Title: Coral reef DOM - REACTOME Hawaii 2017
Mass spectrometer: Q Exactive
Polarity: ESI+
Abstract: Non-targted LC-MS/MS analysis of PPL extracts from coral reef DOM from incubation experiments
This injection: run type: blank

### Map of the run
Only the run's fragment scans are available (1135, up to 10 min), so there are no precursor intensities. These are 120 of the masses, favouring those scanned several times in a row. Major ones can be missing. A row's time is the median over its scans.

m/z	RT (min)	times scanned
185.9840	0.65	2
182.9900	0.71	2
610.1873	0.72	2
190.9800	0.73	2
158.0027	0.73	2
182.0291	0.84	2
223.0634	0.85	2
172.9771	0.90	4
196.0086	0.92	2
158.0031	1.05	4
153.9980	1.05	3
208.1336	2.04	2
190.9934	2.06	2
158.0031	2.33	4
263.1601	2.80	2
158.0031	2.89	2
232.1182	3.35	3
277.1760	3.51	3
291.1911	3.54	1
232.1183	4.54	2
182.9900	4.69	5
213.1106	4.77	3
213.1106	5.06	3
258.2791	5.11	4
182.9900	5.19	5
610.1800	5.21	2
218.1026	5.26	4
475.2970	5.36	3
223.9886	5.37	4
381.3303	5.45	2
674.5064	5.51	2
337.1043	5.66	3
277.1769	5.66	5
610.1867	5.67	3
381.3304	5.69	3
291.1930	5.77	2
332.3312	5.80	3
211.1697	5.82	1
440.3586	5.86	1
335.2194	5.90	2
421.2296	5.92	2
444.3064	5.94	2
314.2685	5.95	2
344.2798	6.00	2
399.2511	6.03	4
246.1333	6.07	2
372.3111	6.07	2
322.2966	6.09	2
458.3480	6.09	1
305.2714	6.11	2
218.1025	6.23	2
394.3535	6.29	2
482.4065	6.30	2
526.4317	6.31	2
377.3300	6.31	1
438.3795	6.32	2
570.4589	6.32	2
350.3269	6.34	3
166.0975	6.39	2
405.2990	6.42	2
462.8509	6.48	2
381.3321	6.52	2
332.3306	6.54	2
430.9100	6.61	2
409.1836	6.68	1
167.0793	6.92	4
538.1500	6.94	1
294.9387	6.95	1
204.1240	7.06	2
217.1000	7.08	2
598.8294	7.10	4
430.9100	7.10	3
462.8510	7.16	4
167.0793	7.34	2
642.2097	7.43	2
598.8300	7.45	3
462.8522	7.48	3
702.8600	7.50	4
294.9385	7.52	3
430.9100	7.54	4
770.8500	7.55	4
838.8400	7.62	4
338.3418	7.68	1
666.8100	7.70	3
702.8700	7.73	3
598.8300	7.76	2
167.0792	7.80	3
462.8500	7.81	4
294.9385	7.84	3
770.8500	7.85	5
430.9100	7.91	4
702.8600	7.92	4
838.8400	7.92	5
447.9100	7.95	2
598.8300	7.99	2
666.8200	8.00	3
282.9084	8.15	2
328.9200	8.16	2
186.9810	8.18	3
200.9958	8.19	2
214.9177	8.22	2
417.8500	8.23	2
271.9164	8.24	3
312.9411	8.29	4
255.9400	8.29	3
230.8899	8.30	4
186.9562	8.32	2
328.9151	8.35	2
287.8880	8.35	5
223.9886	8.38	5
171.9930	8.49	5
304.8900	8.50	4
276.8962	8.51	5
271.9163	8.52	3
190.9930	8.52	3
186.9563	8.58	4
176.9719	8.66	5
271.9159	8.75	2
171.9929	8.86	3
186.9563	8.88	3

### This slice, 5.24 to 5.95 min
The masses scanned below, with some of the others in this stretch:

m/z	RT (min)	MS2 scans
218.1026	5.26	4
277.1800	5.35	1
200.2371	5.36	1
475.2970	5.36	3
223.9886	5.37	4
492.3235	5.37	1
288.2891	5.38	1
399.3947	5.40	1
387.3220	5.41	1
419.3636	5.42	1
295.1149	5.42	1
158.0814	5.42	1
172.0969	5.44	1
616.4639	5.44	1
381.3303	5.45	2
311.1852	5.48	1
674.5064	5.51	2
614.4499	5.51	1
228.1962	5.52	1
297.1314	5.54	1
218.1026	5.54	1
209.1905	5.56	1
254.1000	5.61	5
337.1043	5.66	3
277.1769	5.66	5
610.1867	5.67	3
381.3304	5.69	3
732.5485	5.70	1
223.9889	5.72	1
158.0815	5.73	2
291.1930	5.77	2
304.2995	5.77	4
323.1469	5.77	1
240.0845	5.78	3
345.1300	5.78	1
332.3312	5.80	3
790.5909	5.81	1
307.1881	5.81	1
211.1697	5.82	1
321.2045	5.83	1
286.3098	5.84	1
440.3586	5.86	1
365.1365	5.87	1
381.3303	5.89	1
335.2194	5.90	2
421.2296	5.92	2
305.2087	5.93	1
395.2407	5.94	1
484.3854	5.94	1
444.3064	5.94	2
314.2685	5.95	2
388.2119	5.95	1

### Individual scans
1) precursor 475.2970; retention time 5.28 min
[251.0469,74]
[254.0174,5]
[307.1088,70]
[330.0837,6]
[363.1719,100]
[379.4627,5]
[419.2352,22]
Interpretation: [M+H]+ of C28H43O4P; best candidate, uncertain: bis(2,4-ditert-butylphenyl) hydrogen phosphate, CC(C)(C)c1ccc(OP(=O)(O)Oc2ccc(C(C)(C)C)cc2C(C)(C)C)c(C(C)(C)C)c1. (p = 0.59). Likely class: Organic phosphoric acids and derivatives.
Candidates for C28H43O4P [M+H]+, with the chance of each:
bis(2,4-ditert-butylphenyl) hydrogen phosphate, CC(C)(C)c1ccc(OP(=O)(O)Oc2ccc(C(C)(C)C)cc2C(C)(C)C)c(C(C)(C)C)c1 (59%)
none of these (41%)
Assigned peaks:
251.0469: C12H12O4P+
307.1088: C16H20O4P+
363.1719: C20H28O4P+
419.2352: C24H36O4P+ loss of C4H8

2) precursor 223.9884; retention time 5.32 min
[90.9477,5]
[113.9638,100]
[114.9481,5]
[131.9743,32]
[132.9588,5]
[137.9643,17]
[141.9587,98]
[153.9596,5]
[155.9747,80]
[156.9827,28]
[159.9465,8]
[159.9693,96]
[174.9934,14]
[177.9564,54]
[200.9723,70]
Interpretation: Likely inorganic or metal-containing ion. (p = 0.80)

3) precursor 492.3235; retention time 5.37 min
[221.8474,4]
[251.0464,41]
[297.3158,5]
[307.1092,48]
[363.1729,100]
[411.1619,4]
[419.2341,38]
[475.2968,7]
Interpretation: Appears at about the same time as scan 1, and together they fit one molecule, C28H43O4P, as [M+H]+ there and [M+NH4]+ here. [M+NH4]+ of C28H43O4P; best candidate, uncertain: bis(2,4-ditert-butylphenyl) hydrogen phosphate, CC(C)(C)c1ccc(OP(=O)(O)Oc2ccc(C(C)(C)C)cc2C(C)(C)C)c(C(C)(C)C)c1. (p = 0.63). Likely class: Organic phosphoric acids and derivatives.
Candidates for C28H43O4P [M+NH4]+, with the chance of each:
bis(2,4-ditert-butylphenyl) hydrogen phosphate, CC(C)(C)c1ccc(OP(=O)(O)Oc2ccc(C(C)(C)C)cc2C(C)(C)C)c(C(C)(C)C)c1 (63%)
bis(2,6-ditert-butylphenyl) hydrogen phosphate, CC(C)(C)c1cccc(C(C)(C)C)c1OP(=O)(O)Oc1c(C(C)(C)C)cccc1C(C)(C)C (4%)
bis(3,5-ditert-butylphenyl) hydrogen phosphate, CC(C)(C)c1cc(OP(=O)(O)Oc2cc(C(C)(C)C)cc(C(C)(C)C)c2)cc(C(C)(C)C)c1 (3%)
none of these (30%)
Assigned peaks:
251.0464: C12H12O4P+
297.3158: C20H41O+
307.1092: C16H20O4P+
363.1729: C20H28O4P+
419.2341: C24H36O4P+ loss of C4H11N
475.2968: C28H44O4P+ loss of NH3

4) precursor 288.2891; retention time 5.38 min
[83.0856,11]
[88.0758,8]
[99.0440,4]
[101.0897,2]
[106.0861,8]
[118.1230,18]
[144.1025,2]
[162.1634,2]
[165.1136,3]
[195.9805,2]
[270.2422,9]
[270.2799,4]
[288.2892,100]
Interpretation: Composition C17H38NO2+; not identified further. (p = 1.00).
Assigned peaks:
83.0856: C6H11+
270.2799: C17H36NO+ loss of H2O
288.2892: C17H38NO2+ (precursor)

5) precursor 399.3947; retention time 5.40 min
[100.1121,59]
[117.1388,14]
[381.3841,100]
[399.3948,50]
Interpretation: Ion C24H51N2O2+, likely [M+H]+ of C24H50N2O2; structure open. (p = 0.99). Likely class: Fatty Acyls.
Assigned peaks:
100.1121: C6H14N+
117.1388: C6H17N2+
381.3841: C24H49N2O+ loss of H2O
399.3948: C24H51N2O2+ (precursor)

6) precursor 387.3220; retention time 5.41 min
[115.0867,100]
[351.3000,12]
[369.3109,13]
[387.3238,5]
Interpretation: Tentatively 3-hydroxyhexadecanoyl ornithine, CCCCCCCCCCCCCC(O)CC(=O)NC(CCCN)C(=O)O or a related isomer (C21H42N2O4, [M+H]+). (p = 0.61). Likely class: Carboxylic acids and derivatives.
Assigned peaks:
115.0867: C5H11N2O+
351.3000: C21H39N2O2+ loss of 2 H2O
369.3109: C21H41N2O3+ loss of H2O
387.3238: C21H43N2O4+ (precursor)

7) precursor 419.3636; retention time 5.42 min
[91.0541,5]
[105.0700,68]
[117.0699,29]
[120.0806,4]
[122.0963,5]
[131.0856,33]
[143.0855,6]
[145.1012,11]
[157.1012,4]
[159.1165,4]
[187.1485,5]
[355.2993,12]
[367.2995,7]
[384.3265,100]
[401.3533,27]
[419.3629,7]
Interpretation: Ion C26H47N2O2+, likely [M+H]+ of C26H46N2O2; structure open. (p = 0.85).
Assigned peaks:
91.0541: C7H7+
105.0700: C8H9+
117.0699: C9H9+
120.0806: C8H10N+
122.0963: C8H12N+
131.0856: C10H11+
143.0855: C11H11+
145.1012: C11H13+
157.1012: C12H13+
159.1165: C12H15+
187.1485: C14H19+
355.2993: C25H39O+
384.3265: C26H42NO+ loss of H2O + NH3
401.3533: C26H45N2O+ loss of H2O
419.3629: C26H47N2O2+ (precursor)

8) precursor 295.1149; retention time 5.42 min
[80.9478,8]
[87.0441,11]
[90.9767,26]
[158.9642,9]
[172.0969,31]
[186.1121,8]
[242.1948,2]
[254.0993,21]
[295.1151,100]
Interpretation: Unassigned.

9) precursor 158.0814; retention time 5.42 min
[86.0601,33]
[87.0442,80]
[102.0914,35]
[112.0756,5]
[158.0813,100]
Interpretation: Tentative composition C7H12NO3+. (p = 0.76).
Assigned peaks:
86.0601: C4H8NO+ loss of C3H4O2
87.0442: C4H7O2+ loss of C3H5NO
102.0914: C5H12NO+ loss of C2O2
112.0756: C6H10NO+ loss of CH2O2
158.0813: C7H12NO3+ (precursor)

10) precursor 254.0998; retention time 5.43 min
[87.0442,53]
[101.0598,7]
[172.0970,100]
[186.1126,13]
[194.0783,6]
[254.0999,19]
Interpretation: [M+Na]+ of C10H17NO5; best candidate, uncertain: 2-[acetyl(2-acetyloxyethyl)amino]ethyl acetate, CC(=O)OCCN(CCOC(C)=O)C(C)=O. (p = 0.65). Likely class: Carboxylic acids and derivatives.
Candidates for C10H17NO5 [M+Na]+, with the chance of each:
2-[acetyl(2-acetyloxyethyl)amino]ethyl acetate, CC(=O)OCCN(CCOC(C)=O)C(C)=O (65%)
none of these (35%)
Assigned peaks:
87.0442: C4H7O2+
101.0598: C5H9O2+
172.0970: C8H14NO3+ loss of C2H3NaO2
186.1126: C9H16NO3+ loss of CHNaO2
194.0783: C8H13NNaO3+ loss of C2H4O2
254.0999: C10H17NNaO5+ (precursor)

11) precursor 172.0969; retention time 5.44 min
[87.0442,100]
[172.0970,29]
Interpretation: Composition C8H14NO3+; not identified further. (p = 0.99).
Assigned peaks:
87.0442: C4H7O2+ loss of C4H7NO
172.0970: C8H14NO3+ (precursor)

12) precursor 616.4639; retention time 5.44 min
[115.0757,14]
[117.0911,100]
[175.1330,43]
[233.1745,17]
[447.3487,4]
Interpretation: PPG (10), CC(O)COC(C)COC(C)COC(C)COC(C)COC(C)COC(C)COC(C)COC(C)COC(C)CO or a close isomer (C30H62O11, [M+NH4]+). (p = 0.94). Likely class: Organooxygen compounds.
Candidates for C30H62O11 [M+NH4]+, with the chance of each:
PPG (10), CC(O)COC(C)COC(C)COC(C)COC(C)COC(C)COC(C)COC(C)COC(C)COC(C)CO (48%)
CC(O)COC(C)COC(C)COC(C)COC(C)COCC(C)OCC(C)OCC(C)OCC(C)OCC(C)O (10%)
none of these (42%)
Assigned peaks:
115.0757: C6H11O2+
117.0911: C6H13O2+
175.1330: C9H19O3+
233.1745: C12H25O4+

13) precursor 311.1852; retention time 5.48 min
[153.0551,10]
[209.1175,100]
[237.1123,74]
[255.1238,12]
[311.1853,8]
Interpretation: Ion C17H27O5+, likely [M+H]+ of C17H26O5; structure open. (p = 0.83).
Assigned peaks:
153.0551: C8H9O3+
209.1175: C12H17O3+
237.1123: C13H17O4+ loss of C4H10O
255.1238: C13H19O5+ loss of C4H8
311.1853: C17H27O5+ (precursor)

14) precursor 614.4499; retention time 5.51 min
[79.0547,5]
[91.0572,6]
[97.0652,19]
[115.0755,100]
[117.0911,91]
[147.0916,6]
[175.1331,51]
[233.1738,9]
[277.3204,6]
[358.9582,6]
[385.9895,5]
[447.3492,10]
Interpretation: Ion C30H64NO11+, likely [M+NH4]+ of C30H60O11; structure open. (p = 0.93). Likely class: Organooxygen compounds.
Candidates for C30H60O11 [M+NH4]+, with the chance of each:
CC(O)COC(C)COC(C)COC(C)COC(C)COC(C)COC(C)COC(C)COC(C)COCC1CO1 (in silico) (14%)
CC(CO)OCC(C)OCC(C)OCC(C)OCC(C)OCC(C)OCC(C)OCC(C)OCC(C)OCC1CO1 (in silico) (3%)
none of these (83%)
Assigned peaks:
79.0547: C6H7+
97.0652: C6H9O+
115.0755: C6H11O2+
117.0911: C6H13O2+
175.1331: C9H19O3+
233.1738: C12H25O4+

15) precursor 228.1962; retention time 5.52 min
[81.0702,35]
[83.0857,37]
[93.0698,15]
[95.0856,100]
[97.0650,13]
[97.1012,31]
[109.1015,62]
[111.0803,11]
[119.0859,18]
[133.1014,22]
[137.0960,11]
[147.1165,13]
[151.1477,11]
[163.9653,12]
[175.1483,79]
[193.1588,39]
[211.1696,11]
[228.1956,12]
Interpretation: Composition C13H26NO2+; not identified further. (p = 1.00). Likely class: Fatty Acyls.
Assigned peaks:
81.0702: C6H9+
83.0857: C6H11+
93.0698: C7H9+
95.0856: C7H11+
97.0650: C6H9O+
97.1012: C7H13+
109.1015: C8H13+
111.0803: C7H11O+
119.0859: C9H11+
133.1014: C10H13+
147.1165: C11H15+
151.1477: C11H19+ loss of C2H7NO2
175.1483: C13H19+ loss of 2 H2O + NH3
193.1588: C13H21O+ loss of H2O + NH3
211.1696: C13H23O2+ loss of NH3
228.1956: C13H26NO2+ (precursor)

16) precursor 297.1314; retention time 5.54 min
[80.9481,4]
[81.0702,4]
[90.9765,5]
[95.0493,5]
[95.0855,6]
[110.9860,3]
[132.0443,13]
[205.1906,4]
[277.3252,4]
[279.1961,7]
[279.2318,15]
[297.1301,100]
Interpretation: No annotation.

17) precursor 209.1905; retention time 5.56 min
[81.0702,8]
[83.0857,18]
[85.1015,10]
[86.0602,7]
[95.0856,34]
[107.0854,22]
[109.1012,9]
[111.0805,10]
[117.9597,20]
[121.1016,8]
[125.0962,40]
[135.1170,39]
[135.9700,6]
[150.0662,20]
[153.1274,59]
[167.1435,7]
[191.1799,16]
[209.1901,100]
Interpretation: Composition C14H25O+; not identified further. (p = 1.00).
Assigned peaks:
81.0702: C6H9+
83.0857: C6H11+
85.1015: C6H13+
95.0856: C7H11+
107.0854: C8H11+
109.1012: C8H13+
111.0805: C7H11O+ loss of C7H14
121.1016: C9H13+ loss of C5H12O
125.0962: C8H13O+ loss of C6H12
135.1170: C10H15+ loss of C4H10O
153.1274: C10H17O+ loss of C4H8
167.1435: C11H19O+ loss of C3H6
191.1799: C14H23+ loss of H2O
209.1901: C14H25O+ (precursor)

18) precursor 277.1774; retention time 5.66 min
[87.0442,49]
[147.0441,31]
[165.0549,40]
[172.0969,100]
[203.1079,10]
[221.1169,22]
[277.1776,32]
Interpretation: No confident match or formula.

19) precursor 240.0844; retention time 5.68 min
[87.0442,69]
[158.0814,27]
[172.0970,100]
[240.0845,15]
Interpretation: Ranked ion formulas (unconfirmed): C9H15NNaO5+ 0.28.

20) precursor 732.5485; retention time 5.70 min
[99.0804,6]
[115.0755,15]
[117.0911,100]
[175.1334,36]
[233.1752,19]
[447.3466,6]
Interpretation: [M+NH4]+ of C36H74O13, probably PPG (12), CC(O)COC(C)COC(C)COC(C)COC(C)COC(C)COC(C)COC(C)COC(C)COC(C)COC(C)COC(C)CO. (p = 0.88). Likely class: Organooxygen compounds.
Candidates for C36H74O13 [M+NH4]+, with the chance of each:
PPG (12), CC(O)COC(C)COC(C)COC(C)COC(C)COC(C)COC(C)COC(C)COC(C)COC(C)COC(C)COC(C)CO (88%)
none of these (12%)
Assigned peaks:
99.0804: C6H11O+
115.0755: C6H11O2+
117.0911: C6H13O2+
175.1334: C9H19O3+
233.1752: C12H25O4+

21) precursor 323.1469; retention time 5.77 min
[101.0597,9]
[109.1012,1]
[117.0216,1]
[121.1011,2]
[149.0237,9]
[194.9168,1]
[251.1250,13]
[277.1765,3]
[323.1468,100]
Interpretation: Tentative composition C15H24NaO6+. (p = 0.78).
Assigned peaks:
101.0597: C5H9O2+
109.1012: C8H13+
121.1011: C9H13+
149.0237: C8H5O3+
251.1250: C12H20NaO4+ loss of C3H4O2
323.1468: C15H24NaO6+ (precursor)

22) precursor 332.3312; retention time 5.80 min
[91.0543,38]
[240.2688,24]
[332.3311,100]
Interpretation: Tentatively Benzyl-dimethyl-tetradecylammonium, CCCCCCCCCCCCCC[N+](C)(C)Cc1ccccc1 or a related isomer (C23H42N, [M]+). (p = 0.60). Likely class: Benzene and substituted derivatives.
Assigned peaks:
91.0543: C7H7+
240.2688: C16H34N+ loss of C7H8
332.3311: C23H42N+ (precursor)

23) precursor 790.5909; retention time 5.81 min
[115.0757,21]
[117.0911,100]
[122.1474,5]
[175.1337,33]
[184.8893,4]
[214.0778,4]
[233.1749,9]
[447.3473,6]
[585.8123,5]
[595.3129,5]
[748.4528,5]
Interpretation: [M+NH4]+ of C39H80O14, probably CC(O)COC(C)COC(C)COC(C)COC(C)COC(C)COC(C)COC(C)COC(C)COC(C)COC(C)COC(C)COC(C)CO. (p = 0.74). Likely class: Organooxygen compounds.
Candidates for C39H80O14 [M+NH4]+, with the chance of each:
CC(O)COC(C)COC(C)COC(C)COC(C)COC(C)COC(C)COC(C)COC(C)COC(C)COC(C)COC(C)COC(C)CO (74%)
none of these (26%)
Assigned peaks:
115.0757: C6H11O2+
117.0911: C6H13O2+
175.1337: C9H19O3+
233.1749: C12H25O4+

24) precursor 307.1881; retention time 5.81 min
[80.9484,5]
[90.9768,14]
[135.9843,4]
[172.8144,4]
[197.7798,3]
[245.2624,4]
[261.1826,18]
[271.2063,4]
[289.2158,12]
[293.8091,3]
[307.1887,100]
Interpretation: Tentative composition C16H28NaO4+.

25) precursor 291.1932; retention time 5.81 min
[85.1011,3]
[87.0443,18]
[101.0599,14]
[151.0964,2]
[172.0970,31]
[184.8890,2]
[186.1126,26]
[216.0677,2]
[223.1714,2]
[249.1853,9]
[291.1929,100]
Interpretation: No annotation.

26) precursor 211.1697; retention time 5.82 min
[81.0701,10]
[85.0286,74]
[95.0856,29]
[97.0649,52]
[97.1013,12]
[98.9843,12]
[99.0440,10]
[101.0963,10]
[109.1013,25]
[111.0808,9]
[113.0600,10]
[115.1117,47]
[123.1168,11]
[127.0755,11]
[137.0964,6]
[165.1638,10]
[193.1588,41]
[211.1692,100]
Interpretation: Composition C13H23O2+; not identified further. (p = 1.00).
Assigned peaks:
81.0701: C6H9+
85.0286: C4H5O2+
95.0856: C7H11+
97.0649: C6H9O+
97.1013: C7H13+
99.0440: C5H7O2+
101.0963: C6H13O+
109.1013: C8H13+
111.0808: C7H11O+
113.0600: C6H9O2+ loss of C7H14
115.1117: C7H15O+ loss of C6H8O
123.1168: C9H15+ loss of C4H8O2
127.0755: C7H11O2+ loss of C6H12
137.0964: C9H13O+ loss of C4H10O
165.1638: C12H21+ loss of CH2O2
193.1588: C13H21O+ loss of H2O
211.1692: C13H23O2+ (precursor)

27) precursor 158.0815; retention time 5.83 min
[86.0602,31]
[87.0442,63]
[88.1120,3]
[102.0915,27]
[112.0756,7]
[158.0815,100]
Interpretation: Composition C7H12NO3+; not identified further. (p = 0.98).
Assigned peaks:
86.0602: C4H8NO+ loss of C3H4O2
87.0442: C4H7O2+ loss of C3H5NO
102.0915: C5H12NO+ loss of C2O2
112.0756: C6H10NO+ loss of CH2O2
158.0815: C7H12NO3+ (precursor)

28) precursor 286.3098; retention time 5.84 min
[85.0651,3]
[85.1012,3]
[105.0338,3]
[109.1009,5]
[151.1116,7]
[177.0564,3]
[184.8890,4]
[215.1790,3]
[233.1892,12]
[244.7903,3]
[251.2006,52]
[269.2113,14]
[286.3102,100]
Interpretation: Unknown.

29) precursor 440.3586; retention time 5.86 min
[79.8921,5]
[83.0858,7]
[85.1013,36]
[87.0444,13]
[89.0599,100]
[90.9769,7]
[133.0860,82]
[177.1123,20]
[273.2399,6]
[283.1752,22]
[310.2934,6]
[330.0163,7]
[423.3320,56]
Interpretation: Ion C22H50NO7+, likely [M+NH4]+ of C22H46O7; structure open. (p = 0.97). Likely class: Organooxygen compounds.
Candidates for C22H46O7 [M+NH4]+, with the chance of each:
CCCCCCCCCCOCCOCCOCCOCCOCCOCCO (45%)
CC(C)CCCCCCCOCCOCCOCCOCCOCCOCCO (6%)
none of these (49%)
Assigned peaks:
83.0858: C6H11+
85.1013: C6H13+
87.0444: C4H7O2+
89.0599: C4H9O2+
133.0860: C6H13O3+
177.1123: C8H17O4+
283.1752: C12H27O7+
423.3320: C22H47O7+ loss of NH3

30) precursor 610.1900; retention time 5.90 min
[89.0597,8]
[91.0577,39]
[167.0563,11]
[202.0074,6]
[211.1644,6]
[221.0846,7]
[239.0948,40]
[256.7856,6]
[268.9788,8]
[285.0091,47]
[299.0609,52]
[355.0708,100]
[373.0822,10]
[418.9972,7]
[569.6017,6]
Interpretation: Likely siloxane background ion. (p = 0.95)

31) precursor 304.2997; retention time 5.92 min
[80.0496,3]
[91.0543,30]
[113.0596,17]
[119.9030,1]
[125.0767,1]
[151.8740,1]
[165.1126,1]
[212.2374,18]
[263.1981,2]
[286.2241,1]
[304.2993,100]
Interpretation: Tentatively Benzododecinium, CCCCCCCCCCCC[N+](C)(C)Cc1ccccc1 or a related isomer (C21H38N, [M]+). This spectrum alone may not be enough to confirm it. (p = 0.68).
Assigned peaks:
80.0496: C5H6N+
91.0543: C7H7+
212.2374: C14H30N+ loss of C7H8
304.2993: C21H38N+ (precursor)

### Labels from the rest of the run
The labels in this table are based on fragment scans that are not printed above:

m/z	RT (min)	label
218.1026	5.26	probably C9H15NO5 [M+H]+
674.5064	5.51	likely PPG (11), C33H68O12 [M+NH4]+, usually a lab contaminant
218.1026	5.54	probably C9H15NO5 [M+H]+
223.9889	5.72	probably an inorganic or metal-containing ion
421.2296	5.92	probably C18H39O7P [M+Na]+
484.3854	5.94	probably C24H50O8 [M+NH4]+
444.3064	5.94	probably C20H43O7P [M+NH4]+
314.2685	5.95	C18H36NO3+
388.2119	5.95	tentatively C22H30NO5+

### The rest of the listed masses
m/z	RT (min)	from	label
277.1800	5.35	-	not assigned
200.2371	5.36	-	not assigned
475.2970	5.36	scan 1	tentatively bis(2,4-ditert-butylphenyl) hydrogen phosphate, C28H43O4P [M+H]+, usually a lab contaminant
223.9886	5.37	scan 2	probably an inorganic or metal-containing ion
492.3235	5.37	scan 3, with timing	probably [M+NH4]+ of the molecule that gives 475.2970 (C28H43O4P), usually a lab contaminant
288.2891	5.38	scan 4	C17H38NO2+
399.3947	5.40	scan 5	probably C24H50N2O2 [M+H]+
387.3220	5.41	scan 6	tentatively 3-hydroxyhexadecanoyl ornithine or an isomer, C21H42N2O4 [M+H]+
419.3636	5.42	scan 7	probably C26H46N2O2 [M+H]+
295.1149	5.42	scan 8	not assigned
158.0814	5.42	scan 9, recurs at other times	tentatively C7H12NO3+ (perhaps background, or a peak's tail)
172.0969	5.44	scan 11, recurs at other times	C8H14NO3+ (perhaps background, or a peak's tail)
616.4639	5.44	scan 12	PPG (10) or an isomer, C30H62O11 [M+NH4]+, usually a lab contaminant
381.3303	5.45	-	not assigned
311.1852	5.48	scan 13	probably C17H26O5 [M+H]+
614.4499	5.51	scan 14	probably C30H60O11 [M+NH4]+
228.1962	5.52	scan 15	C13H26NO2+
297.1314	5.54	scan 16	not assigned
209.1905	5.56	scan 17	C14H25O+
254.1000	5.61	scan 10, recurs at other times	tentatively 2-[acetyl(2-acetyloxyethyl)amino]ethyl acetate, C10H17NO5 [M+Na]+, usually a lab contaminant (perhaps background, or a peak's tail)
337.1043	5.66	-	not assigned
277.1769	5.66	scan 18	not assigned
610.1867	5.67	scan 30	probably a siloxane background ion
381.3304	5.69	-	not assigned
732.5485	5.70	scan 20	likely PPG (12), C36H74O13 [M+NH4]+, usually a lab contaminant
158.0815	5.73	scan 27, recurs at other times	C7H12NO3+ (perhaps background, or a peak's tail)
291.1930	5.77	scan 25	not assigned
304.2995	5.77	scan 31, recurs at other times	tentatively Benzododecinium or an isomer, C21H38N [M]+, usually a lab contaminant (perhaps background, or a peak's tail)
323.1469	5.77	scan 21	tentatively C15H24NaO6+
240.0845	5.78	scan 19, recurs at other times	not assigned (perhaps background, or a peak's tail)
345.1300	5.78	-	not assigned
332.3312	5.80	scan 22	tentatively Benzyl-dimethyl-tetradecylammonium or an isomer, C23H42N [M]+, usually a lab contaminant
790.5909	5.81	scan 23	likely CC(O)COC(C)COC(C)COC(C)COC(C)COC(C)COC(C)COC(C)COC(C)COC(C)COC(C)COC(C)COC(C)CO, C39H80O14 [M+NH4]+, usually a lab contaminant
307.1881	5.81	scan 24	tentatively C16H28NaO4+
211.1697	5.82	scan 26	C13H23O2+
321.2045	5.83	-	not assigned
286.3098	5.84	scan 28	not assigned
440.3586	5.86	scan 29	probably C22H46O7 [M+NH4]+
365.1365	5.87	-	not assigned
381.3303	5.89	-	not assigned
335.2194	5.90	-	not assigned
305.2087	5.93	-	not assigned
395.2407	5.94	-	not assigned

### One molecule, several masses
- At 5.36 min, 2 masses probably come from one molecule, tentatively bis(2,4-ditert-butylphenyl) hydrogen phosphate (C28H43O4P), usually a lab contaminant: 475.2970 [M+H]+ and 492.3235 [M+NH4]+.